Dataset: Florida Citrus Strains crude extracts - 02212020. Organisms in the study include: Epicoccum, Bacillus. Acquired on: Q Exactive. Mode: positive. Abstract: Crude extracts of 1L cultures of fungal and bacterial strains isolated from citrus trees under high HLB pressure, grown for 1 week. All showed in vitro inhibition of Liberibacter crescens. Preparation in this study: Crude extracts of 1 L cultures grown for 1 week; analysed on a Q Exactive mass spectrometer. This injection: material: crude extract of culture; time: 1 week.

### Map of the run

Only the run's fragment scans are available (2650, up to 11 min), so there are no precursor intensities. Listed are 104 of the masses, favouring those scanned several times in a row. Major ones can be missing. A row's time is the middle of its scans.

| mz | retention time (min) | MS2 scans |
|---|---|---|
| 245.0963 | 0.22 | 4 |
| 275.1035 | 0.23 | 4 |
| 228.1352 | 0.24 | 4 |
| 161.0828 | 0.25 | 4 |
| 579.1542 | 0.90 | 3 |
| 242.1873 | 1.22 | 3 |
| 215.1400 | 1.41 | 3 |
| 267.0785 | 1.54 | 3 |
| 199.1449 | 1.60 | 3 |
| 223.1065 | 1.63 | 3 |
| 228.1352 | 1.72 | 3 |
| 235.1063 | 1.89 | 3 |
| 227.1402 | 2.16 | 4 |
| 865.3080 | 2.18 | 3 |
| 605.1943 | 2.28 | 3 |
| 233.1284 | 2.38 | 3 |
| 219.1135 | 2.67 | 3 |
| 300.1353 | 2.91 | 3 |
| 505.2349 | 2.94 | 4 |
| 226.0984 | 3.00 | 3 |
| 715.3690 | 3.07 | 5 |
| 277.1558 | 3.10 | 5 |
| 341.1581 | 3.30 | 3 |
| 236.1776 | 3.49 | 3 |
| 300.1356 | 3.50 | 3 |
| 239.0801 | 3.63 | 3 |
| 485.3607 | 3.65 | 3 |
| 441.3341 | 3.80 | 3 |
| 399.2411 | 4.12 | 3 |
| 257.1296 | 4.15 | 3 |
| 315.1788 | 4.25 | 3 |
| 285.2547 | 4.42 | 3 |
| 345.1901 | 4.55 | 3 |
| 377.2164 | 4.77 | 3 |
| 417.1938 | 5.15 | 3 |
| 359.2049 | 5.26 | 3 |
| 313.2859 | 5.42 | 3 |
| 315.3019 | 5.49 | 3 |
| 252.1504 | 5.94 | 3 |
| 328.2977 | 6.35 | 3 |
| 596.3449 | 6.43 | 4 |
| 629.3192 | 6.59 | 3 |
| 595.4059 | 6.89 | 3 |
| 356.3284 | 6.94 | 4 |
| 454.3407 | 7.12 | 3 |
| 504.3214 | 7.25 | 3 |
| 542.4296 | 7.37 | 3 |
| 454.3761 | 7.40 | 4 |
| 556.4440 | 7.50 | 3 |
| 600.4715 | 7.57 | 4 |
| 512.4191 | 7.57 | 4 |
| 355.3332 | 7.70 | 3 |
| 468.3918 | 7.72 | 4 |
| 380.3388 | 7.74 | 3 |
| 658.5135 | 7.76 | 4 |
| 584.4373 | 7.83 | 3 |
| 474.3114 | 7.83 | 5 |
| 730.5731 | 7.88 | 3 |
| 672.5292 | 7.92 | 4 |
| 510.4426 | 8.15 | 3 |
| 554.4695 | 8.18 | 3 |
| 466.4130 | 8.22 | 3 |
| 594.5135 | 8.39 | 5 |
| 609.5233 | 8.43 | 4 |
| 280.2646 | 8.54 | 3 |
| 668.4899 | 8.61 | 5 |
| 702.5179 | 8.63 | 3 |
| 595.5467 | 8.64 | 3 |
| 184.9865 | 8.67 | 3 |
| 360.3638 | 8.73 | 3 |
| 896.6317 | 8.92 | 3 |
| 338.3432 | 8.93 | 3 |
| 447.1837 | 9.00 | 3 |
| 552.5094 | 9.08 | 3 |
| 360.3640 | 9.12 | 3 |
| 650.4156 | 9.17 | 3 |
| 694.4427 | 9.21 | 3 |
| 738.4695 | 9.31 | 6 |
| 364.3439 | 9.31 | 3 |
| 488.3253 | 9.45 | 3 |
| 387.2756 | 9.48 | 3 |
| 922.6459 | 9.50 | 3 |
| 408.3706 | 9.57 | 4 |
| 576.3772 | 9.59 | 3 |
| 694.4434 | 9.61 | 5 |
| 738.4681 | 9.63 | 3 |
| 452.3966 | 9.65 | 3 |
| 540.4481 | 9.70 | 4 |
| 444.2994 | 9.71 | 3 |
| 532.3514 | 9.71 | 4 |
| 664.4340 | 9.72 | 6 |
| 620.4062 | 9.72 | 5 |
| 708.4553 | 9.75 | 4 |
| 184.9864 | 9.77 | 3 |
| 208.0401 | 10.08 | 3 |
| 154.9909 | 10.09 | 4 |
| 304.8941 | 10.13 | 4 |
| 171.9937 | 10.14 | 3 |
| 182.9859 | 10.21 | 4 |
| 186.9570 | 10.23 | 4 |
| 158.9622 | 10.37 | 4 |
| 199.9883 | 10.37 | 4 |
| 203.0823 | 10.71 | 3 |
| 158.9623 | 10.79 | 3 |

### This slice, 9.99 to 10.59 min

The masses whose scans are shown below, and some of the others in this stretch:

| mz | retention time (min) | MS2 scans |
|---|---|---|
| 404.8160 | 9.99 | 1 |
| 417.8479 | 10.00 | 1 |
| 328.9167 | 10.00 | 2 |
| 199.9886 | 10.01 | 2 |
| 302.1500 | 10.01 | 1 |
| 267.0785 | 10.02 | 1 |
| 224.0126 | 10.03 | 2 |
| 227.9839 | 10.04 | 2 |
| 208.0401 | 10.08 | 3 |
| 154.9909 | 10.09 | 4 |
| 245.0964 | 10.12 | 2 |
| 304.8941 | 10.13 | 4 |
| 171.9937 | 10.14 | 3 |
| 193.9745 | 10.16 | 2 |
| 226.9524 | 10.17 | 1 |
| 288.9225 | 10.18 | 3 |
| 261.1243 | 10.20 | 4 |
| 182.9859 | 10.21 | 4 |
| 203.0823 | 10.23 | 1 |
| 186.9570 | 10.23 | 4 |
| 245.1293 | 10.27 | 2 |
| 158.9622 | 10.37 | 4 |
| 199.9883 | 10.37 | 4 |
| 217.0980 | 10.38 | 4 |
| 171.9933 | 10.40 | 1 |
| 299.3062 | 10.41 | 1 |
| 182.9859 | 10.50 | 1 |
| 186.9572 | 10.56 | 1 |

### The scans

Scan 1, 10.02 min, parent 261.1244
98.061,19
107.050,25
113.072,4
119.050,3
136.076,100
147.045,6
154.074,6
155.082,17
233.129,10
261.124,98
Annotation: [M+H]+, C14H16N2O3, O=C1NC(Cc2ccc(O)cc2)C(=O)N2CCCC12, cyclo(tyrosyl-prolyl) [level 2]. Compound class: Organic acids and derivatives > Carboxylic acids and derivatives.
Peak assignments:
  98.061 C5H8NO+ (loss of C9H9NO2)
  107.050 C7H7O+ hydroxybenzyl
  113.072 C5H9N2O+ (loss of C9H8O2)
  119.050 C8H7O+ (loss of C6H10N2O2)
  136.076 C8H10NO+ tyrosine immonium
  147.045 C9H7O2+ (loss of C5H10N2O)
  155.082 C7H11N2O2+ (loss of C7H6O)
  233.129 C13H17N2O2+ (loss of CO)
  261.124 C14H17N2O3+ (precursor)

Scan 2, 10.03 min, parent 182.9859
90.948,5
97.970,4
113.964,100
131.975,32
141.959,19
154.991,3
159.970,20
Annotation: Reads as inorganic or metal-containing ion.

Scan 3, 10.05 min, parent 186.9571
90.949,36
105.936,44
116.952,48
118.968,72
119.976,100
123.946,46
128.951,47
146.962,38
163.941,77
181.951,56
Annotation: Reads as inorganic or metal-containing ion.

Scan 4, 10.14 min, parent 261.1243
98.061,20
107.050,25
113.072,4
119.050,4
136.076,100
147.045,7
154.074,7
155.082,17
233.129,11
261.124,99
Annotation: [M+H]+ of cyclo(tyrosyl-prolyl) (C14H16N2O3); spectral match. c1(O)ccc(CC2NC(=O)C3CCCN3C2=O)cc1 Regioisomers cannot be ruled out by MS2.
Peak assignments:
  98.061 C5H8NO+ (loss of C9H9NO2)
  107.050 C7H7O+ hydroxybenzyl
  113.072 C5H9N2O+ (loss of C9H8O2)
  119.050 C8H7O+ (loss of C6H10N2O2)
  136.076 C8H10NO+ tyrosine immonium
  147.045 C9H7O2+ (loss of C5H10N2O)
  155.082 C7H11N2O2+ (loss of C7H6O)
  233.129 C13H17N2O2+ (loss of CO)
  261.124 C14H17N2O3+ (precursor)

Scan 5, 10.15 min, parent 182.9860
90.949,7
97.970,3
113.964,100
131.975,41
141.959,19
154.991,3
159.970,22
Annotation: Reads as inorganic or metal-containing ion.

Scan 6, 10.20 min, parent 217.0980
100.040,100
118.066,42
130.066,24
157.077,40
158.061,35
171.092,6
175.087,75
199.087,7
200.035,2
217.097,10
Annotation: Likely formula C12H12N2O2 ([M+H]+, ion C12H13N2O2+). Likely class: Indoles and derivatives.
Peak assignments:
  100.040 C4H6NO2+ (loss of C8H7N)
  118.066 C8H8N+ (loss of C4H5NO2)
  130.066 C9H8N+ (loss of C3H5NO2)
  157.077 C10H9N2+ (loss of C2H4O2)
  158.061 C10H8NO+ (loss of C2H5NO)
  171.092 C11H11N2+ (loss of CH2O2)
  175.087 C10H11N2O+ (loss of C2H2O)
  199.087 C12H11N2O+ (loss of H2O)
  217.097 C12H13N2O2+ (precursor)
Structure candidates for C12H12N2O2 [M+H]+, most likely first:
  N-Acetyl-beta-oxotryptamine, CC(=O)NCC(=O)c1c[nH]c2ccccc12 (47%)
  N-[(1S)-1-(1H-indol-3-yl)-2-oxoethyl]acetamide, CC(=O)NC(C=O)c1c[nH]c2ccccc12 (4%)
  not listed (49%)

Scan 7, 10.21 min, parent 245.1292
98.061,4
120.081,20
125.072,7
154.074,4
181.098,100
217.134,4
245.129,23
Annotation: The ion is C14H17N2O2+. Likely class: Carboxylic acids and derivatives.
Peak assignments:
  98.061 C5H8NO+ (loss of C9H9NO)
  120.081 C8H10N+ (loss of C6H7NO2)
  125.072 C6H9N2O+ (loss of C8H8O)
  181.098 C9H13N2O2+ (loss of C5H4)
  245.129 C14H17N2O2+ (precursor)

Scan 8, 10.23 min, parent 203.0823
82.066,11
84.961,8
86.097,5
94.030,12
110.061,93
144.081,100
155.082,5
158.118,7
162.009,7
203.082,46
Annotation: The ion is C11H11N2O2+. May be an in-source fragment.
Peak assignments:
  82.066 C5H8N+ (loss of C6H3NO2)
  94.030 C5H4NO+ (loss of C6H7NO)
  110.061 C6H8NO+ (loss of C5H3NO)
  144.081 C10H10N+ (loss of CHNO2)
  203.082 C11H11N2O2+ (precursor)

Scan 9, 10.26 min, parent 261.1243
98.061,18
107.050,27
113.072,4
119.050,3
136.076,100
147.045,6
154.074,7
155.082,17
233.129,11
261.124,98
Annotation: [M+H]+, C14H16N2O3, c1cc(CC2NC(=O)C3CCCN3C2=O)ccc1O, cyclo(tyrosyl-prolyl) [level 2]. Class: Organic acids and derivatives / Carboxylic acids and derivatives.
Peak assignments:
  98.061 C5H8NO+ (loss of C9H9NO2)
  107.050 C7H7O+ hydroxybenzyl
  113.072 C5H9N2O+ (loss of C9H8O2)
  119.050 C8H7O+ (loss of C6H10N2O2)
  136.076 C8H10NO+ tyrosine immonium
  147.045 C9H7O2+ (loss of C5H10N2O)
  155.082 C7H11N2O2+ (loss of C7H6O)
  233.129 C13H17N2O2+ (loss of CO)
  261.124 C14H17N2O3+ (precursor)

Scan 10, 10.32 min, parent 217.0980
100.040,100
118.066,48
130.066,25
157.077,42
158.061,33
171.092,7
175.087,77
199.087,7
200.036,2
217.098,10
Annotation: Likely formula C12H12N2O2 ([M+H]+, ion C12H13N2O2+).
Peak assignments:
  100.040 C4H6NO2+ (loss of C8H7N)
  118.066 C8H8N+ (loss of C4H5NO2)
  130.066 C9H8N+ (loss of C3H5NO2)
  157.077 C10H9N2+ (loss of C2H4O2)
  158.061 C10H8NO+ (loss of C2H5NO)
  171.092 C11H11N2+ (loss of CH2O2)
  175.087 C10H11N2O+ (loss of C2H2O)
  199.087 C12H11N2O+ (loss of H2O)
  217.098 C12H13N2O2+ (precursor)
Structure candidates for C12H12N2O2 [M+H]+, most likely first:
  N-Acetyl-beta-oxotryptamine, CC(=O)NCC(=O)c1c[nH]c2ccccc12 (47%)
  N-[(1S)-1-(1H-indol-3-yl)-2-oxoethyl]acetamide, CC(=O)NC(C=O)c1c[nH]c2ccccc12 (4%)
  not listed (49%)

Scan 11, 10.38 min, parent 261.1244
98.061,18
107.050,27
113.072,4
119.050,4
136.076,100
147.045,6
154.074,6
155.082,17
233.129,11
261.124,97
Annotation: Putatively cyclo(tyrosyl-prolyl) (C14H16N2O3, [M+H]+): O=C1NC(Cc2ccc(O)cc2)C(=O)N2CCCC12.
Peak assignments:
  98.061 C5H8NO+ (loss of C9H9NO2)
  107.050 C7H7O+ hydroxybenzyl
  113.072 C5H9N2O+ (loss of C9H8O2)
  119.050 C8H7O+ (loss of C6H10N2O2)
  136.076 C8H10NO+ tyrosine immonium
  147.045 C9H7O2+ (loss of C5H10N2O)
  155.082 C7H11N2O2+ (loss of C7H6O)
  233.129 C13H17N2O2+ (loss of CO)
  261.124 C14H17N2O3+ (precursor)

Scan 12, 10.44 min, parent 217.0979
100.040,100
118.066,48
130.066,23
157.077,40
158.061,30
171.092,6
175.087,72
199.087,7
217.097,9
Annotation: Likely formula C12H12N2O2 ([M+H]+, ion C12H13N2O2+). Likely class: Indoles and derivatives.
Peak assignments:
  100.040 C4H6NO2+ (loss of C8H7N)
  118.066 C8H8N+ (loss of C4H5NO2)
  130.066 C9H8N+ (loss of C3H5NO2)
  157.077 C10H9N2+ (loss of C2H4O2)
  158.061 C10H8NO+ (loss of C2H5NO)
  171.092 C11H11N2+ (loss of CH2O2)
  175.087 C10H11N2O+ (loss of C2H2O)
  199.087 C12H11N2O+ (loss of H2O)
  217.097 C12H13N2O2+ (precursor)
Structure candidates for C12H12N2O2 [M+H]+, most likely first:
  N-Acetyl-beta-oxotryptamine, CC(=O)NCC(=O)c1c[nH]c2ccccc12 (47%)
  N-[(1S)-1-(1H-indol-3-yl)-2-oxoethyl]acetamide, CC(=O)NC(C=O)c1c[nH]c2ccccc12 (4%)
  not listed (49%)

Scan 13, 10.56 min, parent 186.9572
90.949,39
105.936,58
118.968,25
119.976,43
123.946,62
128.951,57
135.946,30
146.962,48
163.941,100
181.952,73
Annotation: Reads as inorganic or metal-containing ion.

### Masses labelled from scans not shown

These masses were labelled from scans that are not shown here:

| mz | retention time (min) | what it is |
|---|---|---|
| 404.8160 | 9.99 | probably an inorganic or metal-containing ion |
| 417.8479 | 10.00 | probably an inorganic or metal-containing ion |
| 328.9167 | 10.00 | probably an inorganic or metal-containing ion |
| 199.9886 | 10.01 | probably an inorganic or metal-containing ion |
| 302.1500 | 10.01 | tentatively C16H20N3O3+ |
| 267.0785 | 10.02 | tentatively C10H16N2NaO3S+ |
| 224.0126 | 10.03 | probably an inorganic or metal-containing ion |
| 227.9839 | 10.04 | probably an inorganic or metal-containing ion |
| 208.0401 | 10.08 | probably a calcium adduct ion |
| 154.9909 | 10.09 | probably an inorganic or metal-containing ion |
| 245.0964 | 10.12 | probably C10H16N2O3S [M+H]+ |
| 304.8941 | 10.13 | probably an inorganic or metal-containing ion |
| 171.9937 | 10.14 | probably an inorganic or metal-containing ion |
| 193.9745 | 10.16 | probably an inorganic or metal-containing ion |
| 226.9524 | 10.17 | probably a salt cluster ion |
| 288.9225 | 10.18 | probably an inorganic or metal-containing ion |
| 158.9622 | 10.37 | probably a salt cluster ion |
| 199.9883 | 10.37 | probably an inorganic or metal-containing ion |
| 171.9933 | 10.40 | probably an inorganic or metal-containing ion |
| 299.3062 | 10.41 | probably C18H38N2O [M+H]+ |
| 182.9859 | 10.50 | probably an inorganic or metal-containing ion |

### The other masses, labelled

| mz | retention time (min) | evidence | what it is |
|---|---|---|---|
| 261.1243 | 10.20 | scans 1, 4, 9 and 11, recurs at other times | putatively cyclo(tyrosyl-prolyl), C14H16N2O3 [M+H]+ (perhaps background, or a peak's tail) |
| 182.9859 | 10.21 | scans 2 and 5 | probably an inorganic or metal-containing ion |
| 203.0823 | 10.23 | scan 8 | C11H11N2O2+ |
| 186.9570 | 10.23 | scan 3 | probably an inorganic or metal-containing ion |
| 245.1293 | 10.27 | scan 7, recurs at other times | C14H17N2O2+ (perhaps background, or a peak's tail) |
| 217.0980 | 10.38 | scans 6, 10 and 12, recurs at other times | probably C12H12N2O2 [M+H]+ (perhaps background, or a peak's tail) |
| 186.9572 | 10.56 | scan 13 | probably an inorganic or metal-containing ion |